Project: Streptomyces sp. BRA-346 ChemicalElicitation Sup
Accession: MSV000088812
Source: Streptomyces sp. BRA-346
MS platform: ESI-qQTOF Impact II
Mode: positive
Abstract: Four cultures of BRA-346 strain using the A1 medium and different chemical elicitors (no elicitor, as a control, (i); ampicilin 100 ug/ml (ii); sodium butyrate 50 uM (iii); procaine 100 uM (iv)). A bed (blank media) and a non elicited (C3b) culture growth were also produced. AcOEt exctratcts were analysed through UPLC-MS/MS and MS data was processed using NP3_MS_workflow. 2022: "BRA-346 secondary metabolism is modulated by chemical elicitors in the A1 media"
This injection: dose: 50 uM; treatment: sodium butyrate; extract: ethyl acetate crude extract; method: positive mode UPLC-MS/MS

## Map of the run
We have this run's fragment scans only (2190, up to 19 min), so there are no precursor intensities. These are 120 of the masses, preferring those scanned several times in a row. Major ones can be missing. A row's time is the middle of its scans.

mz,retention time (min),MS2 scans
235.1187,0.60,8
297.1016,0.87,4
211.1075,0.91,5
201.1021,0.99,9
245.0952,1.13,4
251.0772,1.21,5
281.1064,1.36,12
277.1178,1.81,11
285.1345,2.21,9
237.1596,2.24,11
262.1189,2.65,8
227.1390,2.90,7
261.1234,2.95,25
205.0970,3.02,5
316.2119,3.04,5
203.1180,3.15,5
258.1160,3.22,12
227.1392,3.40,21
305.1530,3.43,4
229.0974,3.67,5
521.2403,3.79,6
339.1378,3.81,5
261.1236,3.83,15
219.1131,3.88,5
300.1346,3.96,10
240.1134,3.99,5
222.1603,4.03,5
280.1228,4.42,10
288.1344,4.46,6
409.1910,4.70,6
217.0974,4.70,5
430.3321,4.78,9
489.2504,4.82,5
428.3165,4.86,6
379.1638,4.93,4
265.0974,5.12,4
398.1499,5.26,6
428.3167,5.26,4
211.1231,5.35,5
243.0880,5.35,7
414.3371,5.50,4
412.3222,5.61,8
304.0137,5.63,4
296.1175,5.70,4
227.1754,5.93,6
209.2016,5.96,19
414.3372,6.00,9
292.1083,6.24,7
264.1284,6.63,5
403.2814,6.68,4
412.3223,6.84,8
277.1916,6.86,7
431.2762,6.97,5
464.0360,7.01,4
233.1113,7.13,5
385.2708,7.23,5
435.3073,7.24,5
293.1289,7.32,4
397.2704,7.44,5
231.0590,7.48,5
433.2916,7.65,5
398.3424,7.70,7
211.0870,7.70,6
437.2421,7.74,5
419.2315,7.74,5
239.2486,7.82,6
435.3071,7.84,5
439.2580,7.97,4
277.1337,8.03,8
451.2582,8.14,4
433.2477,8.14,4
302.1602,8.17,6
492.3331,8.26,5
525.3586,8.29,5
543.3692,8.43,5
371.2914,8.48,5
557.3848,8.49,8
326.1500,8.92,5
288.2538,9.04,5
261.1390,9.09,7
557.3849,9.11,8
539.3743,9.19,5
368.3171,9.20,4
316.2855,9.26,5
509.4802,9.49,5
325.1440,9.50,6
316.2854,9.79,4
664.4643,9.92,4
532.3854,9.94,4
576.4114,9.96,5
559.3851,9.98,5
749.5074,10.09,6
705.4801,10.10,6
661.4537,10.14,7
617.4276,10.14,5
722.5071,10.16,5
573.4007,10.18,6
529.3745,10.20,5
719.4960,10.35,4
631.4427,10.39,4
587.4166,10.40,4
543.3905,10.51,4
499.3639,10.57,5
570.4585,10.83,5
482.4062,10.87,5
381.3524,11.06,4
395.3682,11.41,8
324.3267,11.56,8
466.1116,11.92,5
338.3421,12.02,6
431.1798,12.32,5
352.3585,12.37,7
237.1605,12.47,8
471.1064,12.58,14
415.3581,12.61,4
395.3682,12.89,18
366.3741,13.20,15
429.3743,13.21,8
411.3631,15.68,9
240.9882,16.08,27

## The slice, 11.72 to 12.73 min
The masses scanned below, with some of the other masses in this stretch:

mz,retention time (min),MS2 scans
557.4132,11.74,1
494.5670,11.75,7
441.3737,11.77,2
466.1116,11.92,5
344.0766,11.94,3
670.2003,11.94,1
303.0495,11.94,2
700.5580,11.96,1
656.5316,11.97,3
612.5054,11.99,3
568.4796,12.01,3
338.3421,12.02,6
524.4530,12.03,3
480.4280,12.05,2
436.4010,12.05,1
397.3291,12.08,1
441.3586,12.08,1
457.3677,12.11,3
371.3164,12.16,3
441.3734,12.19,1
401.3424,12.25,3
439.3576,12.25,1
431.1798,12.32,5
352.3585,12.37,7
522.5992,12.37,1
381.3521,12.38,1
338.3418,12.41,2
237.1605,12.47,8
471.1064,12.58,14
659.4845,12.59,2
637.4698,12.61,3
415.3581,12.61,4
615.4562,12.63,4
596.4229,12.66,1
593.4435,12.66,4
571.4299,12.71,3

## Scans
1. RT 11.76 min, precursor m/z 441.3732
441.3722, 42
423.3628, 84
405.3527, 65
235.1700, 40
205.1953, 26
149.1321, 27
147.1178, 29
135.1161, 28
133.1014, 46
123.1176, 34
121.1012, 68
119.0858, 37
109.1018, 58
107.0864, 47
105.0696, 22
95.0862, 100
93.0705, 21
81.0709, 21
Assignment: Composition C30H49O2+; not identified further. (p = 1.00). Class: Prenol lipids.
Peak assignments: 441.3722 C30H49O2+ (precursor); 423.3628 C30H47O+ (loss of H2O); 405.3527 C30H45+ (loss of 2 H2O); 235.1700 C15H23O2+; 205.1953 C15H25+; 147.1178 C11H15+; 133.1014 C10H13+; 123.1176 C9H15+; 121.1012 C9H13+; 119.0858 C9H11+; 109.1018 C8H13+; 107.0864 C8H11+; 105.0696 C8H9+; 95.0862 C7H11+; 93.0705 C7H9+; 81.0709 C6H9+

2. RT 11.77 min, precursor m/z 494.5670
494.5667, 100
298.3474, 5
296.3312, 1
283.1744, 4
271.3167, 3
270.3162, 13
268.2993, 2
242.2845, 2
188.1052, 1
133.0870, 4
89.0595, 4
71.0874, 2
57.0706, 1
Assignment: Composition C34H72N+; not identified further. (p = 0.99). Class: Organonitrogen compounds.
Peak assignments: 494.5667 C34H72N+ (precursor); 298.3474 C20H44N+ (loss of C14H28); 296.3312 C20H42N+ (loss of C14H30); 270.3162 C18H40N+; 242.2845 C16H36N+; 57.0706 C4H9+

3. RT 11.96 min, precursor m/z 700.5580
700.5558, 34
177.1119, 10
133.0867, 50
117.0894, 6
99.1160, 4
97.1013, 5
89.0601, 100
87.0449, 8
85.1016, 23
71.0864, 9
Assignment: C36H78NO11+; most likely C36H74O11 as [M+NH4]+. No structure assigned. (p = 0.96). Class: Organooxygen compounds.
Peak assignments: 700.5558 C36H78NO11+ (precursor); 133.0867 C6H13O3+; 97.1013 C7H13+; 89.0601 C4H9O2+; 87.0449 C4H7O2+; 85.1016 C6H13+; 71.0864 C5H11+
Ranked candidates for C36H74O11 [M+NH4]+: 0.51 CCCCCCCCCCCCCCCCOCCOCCOCCOCCOCCOCCOCCOCCOCCOCCO; 0.49 none of these

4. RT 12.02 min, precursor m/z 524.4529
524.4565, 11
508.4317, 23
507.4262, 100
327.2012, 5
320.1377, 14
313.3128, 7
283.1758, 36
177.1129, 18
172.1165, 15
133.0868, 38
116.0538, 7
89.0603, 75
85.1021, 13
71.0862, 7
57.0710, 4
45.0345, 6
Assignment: C28H62NO7+; most likely C28H58O7 as [M+NH4]+. No structure assigned. (p = 0.95). Class: Organooxygen compounds.
Peak assignments: 524.4565 C28H62NO7+ (precursor); 507.4262 C28H59O7+ (loss of NH3); 283.1758 C12H27O7+; 85.1021 C6H13+; 71.0862 C5H11+; 57.0710 C4H9+; 45.0345 C2H5O+
Ranked candidates for C28H58O7 [M+NH4]+: 0.49 CCCCCCCCCCCCCCCCOCCOCCOCCOCCOCCOCCO; 0.51 none of these

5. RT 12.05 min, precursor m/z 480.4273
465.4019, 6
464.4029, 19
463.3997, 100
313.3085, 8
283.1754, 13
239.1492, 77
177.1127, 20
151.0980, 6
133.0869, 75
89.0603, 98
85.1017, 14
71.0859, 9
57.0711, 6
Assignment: C26H58NO6+; most likely C26H54O6 as [M+NH4]+. No structure assigned. (p = 0.95). Class: Organooxygen compounds.
Peak assignments: 463.3997 C26H55O6+ (loss of NH3); 239.1492 C10H23O6+; 151.0980 C6H15O4+; 85.1017 C6H13+; 71.0859 C5H11+; 57.0711 C4H9+
Ranked candidates for C26H54O6 [M+NH4]+: 0.48 2-[2-[2-[2-(2-hexadecoxyethoxy)ethoxy]ethoxy]ethoxy]ethanol, CCCCCCCCCCCCCCCCOCCOCCOCCOCCOCCO; 0.52 none of these

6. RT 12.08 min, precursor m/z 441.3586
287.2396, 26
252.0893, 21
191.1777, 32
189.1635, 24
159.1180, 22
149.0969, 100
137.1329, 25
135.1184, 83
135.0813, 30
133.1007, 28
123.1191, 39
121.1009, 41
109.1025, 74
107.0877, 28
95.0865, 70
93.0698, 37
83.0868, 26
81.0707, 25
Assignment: Low-mass fragments fit 159.1180 C12H15+, 149.0969 C10H13O+, 137.1329 C10H17+, 135.0813 C9H11O+, 109.1025 C8H13+, 95.0865 C7H11+, 93.0698 C7H9+, 81.0707 C6H9+.

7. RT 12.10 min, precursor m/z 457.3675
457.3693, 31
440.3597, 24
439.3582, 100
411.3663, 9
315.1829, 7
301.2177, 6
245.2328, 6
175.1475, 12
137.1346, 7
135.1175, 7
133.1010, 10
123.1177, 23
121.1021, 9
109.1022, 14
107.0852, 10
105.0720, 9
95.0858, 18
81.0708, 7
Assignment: Composition C30H49O3+; not identified further. (p = 1.00).
Peak assignments: 457.3693 C30H49O3+ (precursor); 439.3582 C30H47O2+ (loss of H2O); 301.2177 C20H29O2+ (loss of C10H20O); 135.1175 C10H15+; 133.1010 C10H13+; 123.1177 C9H15+; 121.1021 C9H13+; 109.1022 C8H13+; 107.0852 C8H11+; 95.0858 C7H11+; 81.0708 C6H9+
Ranked candidates for C30H48O3 [M+H]+: 0.11 Bryonolic acid, CC1(C(=O)O)CCC2(C)CCC3(C)C4=C(CCC3(C)C2C1)C1(C)CCC(O)C(C)(C)C1CC4; 0.04 Masticadienolic acid, CC(=CCCC(C)C1CCC2(C)C3=CCC4C(C)(C)C(O)CCC4(C)C3CCC12C)C(=O)O; 0.04 Ganoderique acid Z, CC(=CCCC(C)C1CCC2(C)C3=C(CCC12C)C1(C)CCC(O)C(C)(C)C1CC3)C(=O)O; 0.81 none of these

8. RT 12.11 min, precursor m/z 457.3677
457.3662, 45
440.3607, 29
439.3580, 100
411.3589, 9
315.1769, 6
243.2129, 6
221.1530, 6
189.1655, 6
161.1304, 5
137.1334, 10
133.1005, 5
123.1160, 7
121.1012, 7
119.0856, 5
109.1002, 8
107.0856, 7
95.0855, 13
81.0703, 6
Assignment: C30H49O3+; most likely C30H48O3 as [M+H]+. No structure assigned. (p = 0.95).
Peak assignments: 457.3662 C30H49O3+ (precursor); 439.3580 C30H47O2+ (loss of H2O); 243.2129 C18H27+; 189.1655 C14H21+; 137.1334 C10H17+; 121.1012 C9H13+; 119.0856 C9H11+; 107.0856 C8H11+; 95.0855 C7H11+; 81.0703 C6H9+
Ranked candidates for C30H48O3 [M+H]+: 0.22 Bryonolic acid, CC1(C(=O)O)CCC2(C)CCC3(C)C4=C(CCC3(C)C2C1)C1(C)CCC(O)C(C)(C)C1CC4; 0.11 Beta-Peltoboykinolic Acid, CC1(C)CCC2(C)CCC3(C(=O)O)C(=CCC4C5(C)CCC(O)C(C)(C)C5CCC43C)C2C1; 0.07 Polpunonic acid, CC1C(=O)CCC2C1(C)CCC1C2(C)CCC2(C)C3CC(C)(C(=O)O)CCC3(C)CCC12C; 0.05 Katonic acid, CC1(C(=O)O)CCC2(C)CCC3(C)C(=CCC4C5(C)CCC(O)C(C)(C)C5CCC43C)C2C1; 0.55 none of these

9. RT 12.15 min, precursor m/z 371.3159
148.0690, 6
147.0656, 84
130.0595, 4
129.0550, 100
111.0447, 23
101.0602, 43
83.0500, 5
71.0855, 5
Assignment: Neutral formula C22H42O4 ([M+H]+); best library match Di(2-ethylhexyl) adipate, SMILES CCCCC(CC)COC(=O)CCCCC(=O)OCC(CC)CCCC. Class: Fatty Acyls.
Peak assignments: 147.0656 C6H11O4+; 129.0550 C6H9O3+; 111.0447 C6H7O2+; 101.0602 C5H9O2+; 71.0855 C5H11+

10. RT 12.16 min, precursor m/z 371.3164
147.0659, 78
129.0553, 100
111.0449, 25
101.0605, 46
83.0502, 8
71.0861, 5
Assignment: [M+H]+ of Di(2-ethylhexyl) adipate (C22H42O4); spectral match. CCCCC(CC)COC(=O)CCCCC(=O)OCC(CC)CCCC.
Peak assignments: 147.0659 C6H11O4+; 129.0553 C6H9O3+; 111.0449 C6H7O2+; 101.0605 C5H9O2+; 71.0861 C5H11+

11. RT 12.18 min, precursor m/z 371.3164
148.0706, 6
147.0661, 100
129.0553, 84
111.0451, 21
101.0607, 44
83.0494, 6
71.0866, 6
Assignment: [M+H]+ of Di(2-ethylhexyl) adipate (C22H42O4); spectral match. CCCCC(CC)COC(=O)CCCCC(=O)OCC(CC)CCCC. (Lipids and lipid-like molecules > Fatty Acyls).
Peak assignments: 147.0661 C6H11O4+; 129.0553 C6H9O3+; 111.0451 C6H7O2+; 101.0607 C5H9O2+; 71.0866 C5H11+

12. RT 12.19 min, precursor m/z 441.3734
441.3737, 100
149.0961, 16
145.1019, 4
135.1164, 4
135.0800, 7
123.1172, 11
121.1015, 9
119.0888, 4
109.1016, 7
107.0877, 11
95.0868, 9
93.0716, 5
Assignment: C30H49O2+; most likely C30H48O2 as [M+H]+. No structure assigned. (p = 0.91). Class: Prenol lipids.
Peak assignments: 441.3737 C30H49O2+ (precursor); 149.0961 C10H13O+; 145.1019 C11H13+; 123.1172 C9H15+; 121.1015 C9H13+; 109.1016 C8H13+; 95.0868 C7H11+
Ranked candidates for C30H48O2 [M+H]+: 0.06 11-oxo-beta-amyrin, CC1(C)CCC2(C)CCC3(C)C(=CC(=O)C4C5(C)CCC(O)C(C)(C)C5CCC43C)C2C1; 0.04 11-oxo-alpha-amyrin, CC1CCC2(C)CCC3(C)C(=CC(=O)C4C5(C)CCC(O)C(C)(C)C5CCC43C)C2C1C; 0.90 none of these

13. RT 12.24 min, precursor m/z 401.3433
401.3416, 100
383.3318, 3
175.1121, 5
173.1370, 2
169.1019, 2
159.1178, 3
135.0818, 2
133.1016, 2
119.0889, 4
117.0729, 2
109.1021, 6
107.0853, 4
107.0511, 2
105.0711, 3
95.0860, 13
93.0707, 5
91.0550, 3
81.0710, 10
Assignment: Composition C27H45O2+; not identified further. (p = 1.00). Class: Steroids and steroid derivatives.
Peak assignments: 401.3416 C27H45O2+ (precursor); 383.3318 C27H43O+ (loss of H2O); 175.1121 C12H15O+; 169.1019 C13H13+; 159.1178 C12H15+; 135.0818 C9H11O+; 133.1016 C10H13+; 109.1021 C8H13+; 107.0853 C8H11+; 105.0711 C8H9+; 95.0860 C7H11+; 93.0707 C7H9+; 91.0550 C7H7+; 81.0710 C6H9+

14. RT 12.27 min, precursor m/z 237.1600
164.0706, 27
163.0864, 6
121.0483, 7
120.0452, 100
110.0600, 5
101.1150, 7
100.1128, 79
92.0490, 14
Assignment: Putatively Procaine (C13H20N2O2, [M+H]+): CCN(CC)CCOC(=O)c1ccc(N)cc1.
Peak assignments: 164.0706 C9H10NO2+ (piece *CCOC(=O)c1ccc(N)cc1); 120.0452 C7H6NO+ (piece *C(=O)c1ccc(N)cc1); 100.1128 C6H14N+ (loss of C7H7NO2); 92.0490 C6H6N+ (loss of C7H15NO2)

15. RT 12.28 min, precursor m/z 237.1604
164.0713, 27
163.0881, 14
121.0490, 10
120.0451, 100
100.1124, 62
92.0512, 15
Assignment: [M+H]+, C13H20N2O2, CCN(CC)CCOC(=O)c1ccc(N)cc1, Procaine [level 2].
Peak assignments: 164.0713 C9H10NO2+ (piece *CCOC(=O)c1ccc(N)cc1); 120.0451 C7H6NO+ (piece *C(=O)c1ccc(N)cc1); 100.1124 C6H14N+ (loss of C7H7NO2)

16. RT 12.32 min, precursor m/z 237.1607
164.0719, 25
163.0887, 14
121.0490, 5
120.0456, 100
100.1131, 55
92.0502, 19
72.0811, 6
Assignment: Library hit: Procaine; C13H20N2O2; [M+H]+; CCN(CC)CCOC(=O)c1ccc(N)cc1. Compound class: Benzene and substituted derivatives.
Peak assignments: 164.0719 C9H10NO2+ (piece *CCOC(=O)c1ccc(N)cc1); 120.0456 C7H6NO+ (piece *C(=O)c1ccc(N)cc1); 100.1131 C6H14N+ (loss of C7H7NO2); 92.0502 C6H6N+ (loss of C7H15NO2); 72.0811 C4H10N+ (piece *N(CC)CC)

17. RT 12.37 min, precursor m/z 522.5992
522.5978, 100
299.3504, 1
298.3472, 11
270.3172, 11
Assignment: Composition C36H76N+; not identified further. (p = 0.99). Class: Organonitrogen compounds.
Peak assignments: 522.5978 C36H76N+ (precursor); 298.3472 C20H44N+; 270.3172 C18H40N+

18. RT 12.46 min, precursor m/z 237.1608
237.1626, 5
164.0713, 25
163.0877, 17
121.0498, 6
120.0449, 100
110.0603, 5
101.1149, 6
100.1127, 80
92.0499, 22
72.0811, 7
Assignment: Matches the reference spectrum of Procaine. Formula C13H20N2O2, ion [M+H]+, structure CCN(CC)CCOC(=O)c1ccc(N)cc1. Class: Benzene and substituted derivatives.
Peak assignments: 237.1626 C13H21N2O2+ (precursor); 164.0713 C9H10NO2+ (piece *CCOC(=O)c1ccc(N)cc1); 120.0449 C7H6NO+ (piece *C(=O)c1ccc(N)cc1); 100.1127 C6H14N+ (loss of C7H7NO2); 92.0499 C6H6N+ (loss of C7H15NO2); 72.0811 C4H10N+ (piece *N(CC)CC)

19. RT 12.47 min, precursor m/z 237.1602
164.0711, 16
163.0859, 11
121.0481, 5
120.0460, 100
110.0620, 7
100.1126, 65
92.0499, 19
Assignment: Putatively Procaine (C13H20N2O2, [M+H]+): CCN(CC)CCOC(=O)c1ccc(N)cc1. (Benzenoids > Benzene and substituted derivatives).
Peak assignments: 164.0711 C9H10NO2+ (piece *CCOC(=O)c1ccc(N)cc1); 100.1126 C6H14N+ (loss of C7H7NO2); 92.0499 C6H6N+ (loss of C7H15NO2)

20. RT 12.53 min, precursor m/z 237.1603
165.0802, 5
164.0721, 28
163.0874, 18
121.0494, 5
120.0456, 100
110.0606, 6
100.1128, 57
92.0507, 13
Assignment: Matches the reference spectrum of Procaine. Formula C13H20N2O2, ion [M+H]+, structure C(=O)(OCCN(CC)CC)c1ccc(N)cc1.
Peak assignments: 164.0721 C9H10NO2+ (piece *CCOC(=O)c1ccc(N)cc1); 120.0456 C7H6NO+ (piece *C(=O)c1ccc(N)cc1); 100.1128 C6H14N+ (loss of C7H7NO2); 92.0507 C6H6N+ (loss of C7H15NO2)

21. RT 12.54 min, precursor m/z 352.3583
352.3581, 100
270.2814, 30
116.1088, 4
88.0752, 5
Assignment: Composition C23H46NO+; not identified further. (p = 0.91).
Peak assignments: 352.3581 C23H46NO+ (precursor); 270.2814 C17H36NO+ (loss of C6H10); 88.0752 C4H10NO+
Ranked candidates for C23H45NO [M+H]+: 0.37 N-cyclohexylheptadecanamide, CCCCCCCCCCCCCCCCC(=O)NC1CCCCC1; 0.63 none of these

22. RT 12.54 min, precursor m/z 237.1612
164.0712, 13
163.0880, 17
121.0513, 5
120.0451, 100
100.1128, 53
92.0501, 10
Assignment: Neutral formula C13H20N2O2 ([M+H]+); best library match Procaine, SMILES C(C)N(CC)CCOC(=O)c1ccc(N)cc1. Compound class: Benzenoids > Benzene and substituted derivatives.
Peak assignments: 164.0712 C9H10NO2+ (piece *CCOC(=O)c1ccc(N)cc1); 120.0451 C7H6NO+ (piece *C(=O)c1ccc(N)cc1); 100.1128 C6H14N+ (loss of C7H7NO2); 92.0501 C6H6N+ (loss of C7H15NO2)

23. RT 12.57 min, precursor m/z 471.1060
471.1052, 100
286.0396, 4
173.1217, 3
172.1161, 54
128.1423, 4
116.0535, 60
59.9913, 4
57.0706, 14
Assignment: Reads as aluminium adduct ion (AlC17H25O12Na+). (p = 0.61)

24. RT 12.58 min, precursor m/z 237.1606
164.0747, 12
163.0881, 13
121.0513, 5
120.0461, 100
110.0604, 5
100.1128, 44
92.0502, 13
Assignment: C13H20N2O2, seen as [M+H]+. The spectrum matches Procaine, CCN(CC)CCOC(=O)c1ccc(N)cc1 (MSI level 2). Class: Benzenoids > Benzene and substituted derivatives.
Peak assignments: 100.1128 C6H14N+ (loss of C7H7NO2); 92.0502 C6H6N+ (loss of C7H15NO2)

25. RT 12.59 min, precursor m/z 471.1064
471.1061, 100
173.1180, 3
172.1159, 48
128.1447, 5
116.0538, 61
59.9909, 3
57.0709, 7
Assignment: Reads as aluminium adduct ion (AlC17H25O12Na+). (p = 0.61)

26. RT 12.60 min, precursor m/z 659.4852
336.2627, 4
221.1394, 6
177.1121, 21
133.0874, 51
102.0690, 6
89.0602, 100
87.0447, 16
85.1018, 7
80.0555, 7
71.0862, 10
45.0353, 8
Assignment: Low-mass fragments fit 89.0602 C4H9O2+, 87.0447 C4H7O2+, 85.1018 C6H13+, 71.0862 C5H11+. Possible markers: 89.0602 (polyethylene glycol unit).

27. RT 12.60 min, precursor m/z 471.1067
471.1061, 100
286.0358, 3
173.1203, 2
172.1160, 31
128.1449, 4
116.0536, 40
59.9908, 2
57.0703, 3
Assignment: Reads as aluminium adduct ion (AlC17H25O12Na+). (p = 0.61)

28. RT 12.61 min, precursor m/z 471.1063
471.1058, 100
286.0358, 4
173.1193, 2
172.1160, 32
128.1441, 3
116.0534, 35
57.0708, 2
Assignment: Reads as aluminium adduct ion (AlC17H25O12Na+). (p = 0.61)

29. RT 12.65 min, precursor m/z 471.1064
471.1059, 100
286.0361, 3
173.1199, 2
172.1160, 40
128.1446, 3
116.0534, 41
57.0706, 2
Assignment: Reads as aluminium adduct ion (AlC17H25O12Na+). (p = 0.61)

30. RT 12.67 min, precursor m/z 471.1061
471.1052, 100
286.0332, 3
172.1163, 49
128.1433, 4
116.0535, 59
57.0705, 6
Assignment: Reads as aluminium adduct ion (AlC17H25O12Na+). (p = 0.61)

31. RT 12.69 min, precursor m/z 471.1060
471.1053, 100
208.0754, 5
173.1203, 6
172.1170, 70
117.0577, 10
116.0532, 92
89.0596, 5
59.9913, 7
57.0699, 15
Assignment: Reads as aluminium adduct ion (AlC17H25O12Na+). (p = 0.61)

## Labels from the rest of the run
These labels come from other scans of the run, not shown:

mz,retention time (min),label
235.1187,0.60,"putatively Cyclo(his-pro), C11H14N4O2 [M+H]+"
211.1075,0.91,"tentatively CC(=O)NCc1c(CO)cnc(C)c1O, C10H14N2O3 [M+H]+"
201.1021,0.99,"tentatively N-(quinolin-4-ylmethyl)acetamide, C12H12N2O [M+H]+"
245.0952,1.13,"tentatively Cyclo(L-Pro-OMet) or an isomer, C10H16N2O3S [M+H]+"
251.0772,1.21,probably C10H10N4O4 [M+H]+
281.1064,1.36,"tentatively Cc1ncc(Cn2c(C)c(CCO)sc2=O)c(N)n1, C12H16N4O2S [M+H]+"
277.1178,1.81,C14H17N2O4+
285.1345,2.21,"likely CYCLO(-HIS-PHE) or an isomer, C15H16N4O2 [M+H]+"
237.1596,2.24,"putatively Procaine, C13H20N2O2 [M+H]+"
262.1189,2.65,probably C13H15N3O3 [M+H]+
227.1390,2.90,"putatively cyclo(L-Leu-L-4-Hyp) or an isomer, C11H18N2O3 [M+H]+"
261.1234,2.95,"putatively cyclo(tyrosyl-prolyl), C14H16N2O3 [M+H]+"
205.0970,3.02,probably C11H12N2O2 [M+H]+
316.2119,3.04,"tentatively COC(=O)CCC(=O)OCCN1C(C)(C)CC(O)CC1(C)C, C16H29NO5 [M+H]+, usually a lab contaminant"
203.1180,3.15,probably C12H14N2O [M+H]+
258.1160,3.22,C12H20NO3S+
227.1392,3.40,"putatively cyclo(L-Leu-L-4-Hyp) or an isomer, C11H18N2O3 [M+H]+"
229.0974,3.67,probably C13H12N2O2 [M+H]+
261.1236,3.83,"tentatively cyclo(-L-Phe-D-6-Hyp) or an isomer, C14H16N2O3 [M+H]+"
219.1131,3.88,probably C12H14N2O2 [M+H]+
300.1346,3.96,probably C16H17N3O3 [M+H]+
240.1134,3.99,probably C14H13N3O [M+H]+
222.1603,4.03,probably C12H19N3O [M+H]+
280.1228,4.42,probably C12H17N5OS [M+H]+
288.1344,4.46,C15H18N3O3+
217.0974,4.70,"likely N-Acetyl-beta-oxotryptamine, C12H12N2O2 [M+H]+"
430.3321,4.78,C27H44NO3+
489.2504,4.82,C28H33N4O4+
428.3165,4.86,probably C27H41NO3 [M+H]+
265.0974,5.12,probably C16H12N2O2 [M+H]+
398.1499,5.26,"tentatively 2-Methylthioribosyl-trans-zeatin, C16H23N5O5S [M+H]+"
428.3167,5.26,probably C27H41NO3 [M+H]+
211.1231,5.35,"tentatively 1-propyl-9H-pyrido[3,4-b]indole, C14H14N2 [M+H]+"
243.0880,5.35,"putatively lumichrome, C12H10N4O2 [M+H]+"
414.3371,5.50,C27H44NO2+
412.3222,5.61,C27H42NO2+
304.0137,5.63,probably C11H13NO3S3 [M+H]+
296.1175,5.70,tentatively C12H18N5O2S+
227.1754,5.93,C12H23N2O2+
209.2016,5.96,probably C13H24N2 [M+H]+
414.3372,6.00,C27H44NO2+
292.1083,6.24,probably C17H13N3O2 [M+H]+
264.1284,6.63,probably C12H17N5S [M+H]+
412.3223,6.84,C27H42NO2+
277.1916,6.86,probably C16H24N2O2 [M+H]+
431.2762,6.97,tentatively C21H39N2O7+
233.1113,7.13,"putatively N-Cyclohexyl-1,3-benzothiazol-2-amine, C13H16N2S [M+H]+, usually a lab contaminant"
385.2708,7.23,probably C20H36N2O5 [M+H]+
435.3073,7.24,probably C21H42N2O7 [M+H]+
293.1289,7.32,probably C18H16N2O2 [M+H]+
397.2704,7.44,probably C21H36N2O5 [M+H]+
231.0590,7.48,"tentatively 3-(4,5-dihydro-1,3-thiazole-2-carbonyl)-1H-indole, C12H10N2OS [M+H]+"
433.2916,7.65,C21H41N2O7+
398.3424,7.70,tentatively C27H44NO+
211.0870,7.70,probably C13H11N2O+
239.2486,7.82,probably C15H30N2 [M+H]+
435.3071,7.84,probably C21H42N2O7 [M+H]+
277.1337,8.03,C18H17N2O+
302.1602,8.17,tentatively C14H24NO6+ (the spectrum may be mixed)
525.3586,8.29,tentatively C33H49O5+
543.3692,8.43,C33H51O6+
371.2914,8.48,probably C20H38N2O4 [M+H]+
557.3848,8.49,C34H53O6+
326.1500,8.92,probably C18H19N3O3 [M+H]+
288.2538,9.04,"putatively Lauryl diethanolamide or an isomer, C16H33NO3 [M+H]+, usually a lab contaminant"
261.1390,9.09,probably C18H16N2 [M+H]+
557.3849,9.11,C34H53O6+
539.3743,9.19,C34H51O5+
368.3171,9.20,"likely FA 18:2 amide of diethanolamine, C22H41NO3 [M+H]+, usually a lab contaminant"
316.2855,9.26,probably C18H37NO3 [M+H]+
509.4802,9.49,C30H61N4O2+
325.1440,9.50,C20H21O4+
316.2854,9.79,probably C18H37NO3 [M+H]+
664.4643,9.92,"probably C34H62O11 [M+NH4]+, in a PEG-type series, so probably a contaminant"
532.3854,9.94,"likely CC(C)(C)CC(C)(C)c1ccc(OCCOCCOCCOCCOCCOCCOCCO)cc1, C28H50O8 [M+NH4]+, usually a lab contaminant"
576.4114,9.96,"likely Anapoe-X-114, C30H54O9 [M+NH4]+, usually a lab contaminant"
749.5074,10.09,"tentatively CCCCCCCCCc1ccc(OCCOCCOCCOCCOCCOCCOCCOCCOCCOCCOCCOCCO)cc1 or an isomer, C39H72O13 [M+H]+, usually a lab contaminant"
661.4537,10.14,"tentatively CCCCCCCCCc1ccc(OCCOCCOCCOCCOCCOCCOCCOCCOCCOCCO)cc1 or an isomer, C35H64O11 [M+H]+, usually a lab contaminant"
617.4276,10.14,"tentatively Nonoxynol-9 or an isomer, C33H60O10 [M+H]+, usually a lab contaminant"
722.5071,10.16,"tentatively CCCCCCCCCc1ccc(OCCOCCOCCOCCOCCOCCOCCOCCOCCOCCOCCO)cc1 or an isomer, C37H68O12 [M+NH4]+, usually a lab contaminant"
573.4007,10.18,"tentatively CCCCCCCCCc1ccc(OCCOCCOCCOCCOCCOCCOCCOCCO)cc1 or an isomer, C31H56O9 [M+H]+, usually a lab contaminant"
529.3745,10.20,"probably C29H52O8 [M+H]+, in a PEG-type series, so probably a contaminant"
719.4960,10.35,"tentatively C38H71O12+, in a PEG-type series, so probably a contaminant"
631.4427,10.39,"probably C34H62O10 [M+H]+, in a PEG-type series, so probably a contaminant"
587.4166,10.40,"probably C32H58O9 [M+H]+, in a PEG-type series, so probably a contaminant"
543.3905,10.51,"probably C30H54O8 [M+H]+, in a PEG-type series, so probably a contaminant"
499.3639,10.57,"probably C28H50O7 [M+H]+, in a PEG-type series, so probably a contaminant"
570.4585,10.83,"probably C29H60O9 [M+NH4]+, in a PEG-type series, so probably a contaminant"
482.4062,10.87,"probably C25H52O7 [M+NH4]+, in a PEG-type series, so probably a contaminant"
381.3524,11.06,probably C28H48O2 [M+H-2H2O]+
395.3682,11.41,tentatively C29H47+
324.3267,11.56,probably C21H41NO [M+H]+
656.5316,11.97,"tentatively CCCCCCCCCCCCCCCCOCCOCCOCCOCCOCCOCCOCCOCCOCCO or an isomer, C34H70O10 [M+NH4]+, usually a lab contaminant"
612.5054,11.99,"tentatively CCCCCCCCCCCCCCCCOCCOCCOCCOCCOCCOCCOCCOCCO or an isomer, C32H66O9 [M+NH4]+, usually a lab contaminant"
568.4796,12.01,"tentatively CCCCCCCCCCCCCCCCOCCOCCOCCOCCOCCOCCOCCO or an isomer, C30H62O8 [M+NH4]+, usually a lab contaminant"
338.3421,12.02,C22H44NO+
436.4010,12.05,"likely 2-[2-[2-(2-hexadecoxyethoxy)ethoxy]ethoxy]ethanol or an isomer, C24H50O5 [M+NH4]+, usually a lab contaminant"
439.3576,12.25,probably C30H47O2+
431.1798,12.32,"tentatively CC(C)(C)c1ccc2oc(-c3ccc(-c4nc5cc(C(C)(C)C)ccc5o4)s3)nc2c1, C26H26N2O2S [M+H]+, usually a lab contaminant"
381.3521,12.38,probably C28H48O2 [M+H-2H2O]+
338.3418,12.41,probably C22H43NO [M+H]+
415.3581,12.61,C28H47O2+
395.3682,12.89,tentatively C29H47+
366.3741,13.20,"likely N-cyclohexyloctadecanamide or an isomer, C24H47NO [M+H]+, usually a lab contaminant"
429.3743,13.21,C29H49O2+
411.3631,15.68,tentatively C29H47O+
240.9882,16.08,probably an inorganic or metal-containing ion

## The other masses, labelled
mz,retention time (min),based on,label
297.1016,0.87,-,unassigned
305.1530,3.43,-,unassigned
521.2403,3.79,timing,probably [2M+H]+ of the molecule that gives 261.1236 (tentatively cyclo(-L-Phe-D-6-Hyp) or an isomer)
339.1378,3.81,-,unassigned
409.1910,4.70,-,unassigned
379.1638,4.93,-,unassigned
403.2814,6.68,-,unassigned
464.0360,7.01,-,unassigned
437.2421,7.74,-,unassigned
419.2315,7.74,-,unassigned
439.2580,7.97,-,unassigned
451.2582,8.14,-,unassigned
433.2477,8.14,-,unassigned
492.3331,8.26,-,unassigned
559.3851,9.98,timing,"probably [M+H]+ of the molecule that gives 576.4114 (likely Anapoe-X-114), usually a lab contaminant"
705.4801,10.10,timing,"probably [M+H]+ of the molecule that gives 722.5071 (C37H68O12), usually a lab contaminant"
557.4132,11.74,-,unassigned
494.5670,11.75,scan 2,C34H72N+
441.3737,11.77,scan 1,C30H49O2+
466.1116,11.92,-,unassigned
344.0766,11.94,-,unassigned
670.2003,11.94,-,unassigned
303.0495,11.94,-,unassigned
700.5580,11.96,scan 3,"probably C36H74O11 [M+NH4]+, in a PEG-type series, so probably a contaminant"
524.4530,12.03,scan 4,"probably C28H58O7 [M+NH4]+, in a PEG-type series, so probably a contaminant"
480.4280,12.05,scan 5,"probably C26H54O6 [M+NH4]+, in a PEG-type series, so probably a contaminant"
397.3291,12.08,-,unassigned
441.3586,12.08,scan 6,unassigned
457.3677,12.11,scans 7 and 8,probably C30H48O3 [M+H]+
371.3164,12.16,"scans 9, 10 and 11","putatively Di(2-ethylhexyl) adipate, C22H42O4 [M+H]+, usually a lab contaminant"
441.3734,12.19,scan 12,probably C30H48O2 [M+H]+
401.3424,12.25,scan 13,C27H45O2+
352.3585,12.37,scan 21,C23H46NO+
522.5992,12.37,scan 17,C36H76N+
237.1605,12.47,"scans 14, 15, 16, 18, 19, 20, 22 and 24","putatively Procaine, C13H20N2O2 [M+H]+"
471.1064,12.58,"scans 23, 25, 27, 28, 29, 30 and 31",probably an aluminium adduct ion
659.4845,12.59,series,"probably a PEG-type polymer or detergent, in a series with steps of C2H4O"
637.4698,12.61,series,"probably a PEG-type polymer or detergent, in a series with steps of C2H4O"
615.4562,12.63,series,"probably a PEG-type polymer or detergent, in a series with steps of C2H4O"
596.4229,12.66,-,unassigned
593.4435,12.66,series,"probably a PEG-type polymer or detergent, in a series with steps of C2H4O"
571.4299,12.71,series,"probably a PEG-type polymer or detergent, in a series with steps of C2H4O"

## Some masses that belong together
- At 3.83 min, 2 masses probably come from one molecule, tentatively cyclo(-L-Phe-D-6-Hyp) or an isomer (C14H16N2O3): 261.1236 [M+H]+ and 521.2403 [2M+H]+.
- At 9.96 min, 2 masses probably come from one molecule, likely Anapoe-X-114 (C30H54O9), usually a lab contaminant: 576.4114 [M+NH4]+ and 559.3851 [M+H]+.
- At 10.16 min, 2 masses probably come from one molecule, tentatively CCCCCCCCCc1ccc(OCCOCCOCCOCCOCCOCCOCCOCCOCCOCCOCCO)cc1 or an isomer (C37H68O12), usually a lab contaminant: 722.5071 [M+NH4]+ and 705.4801 [M+H]+.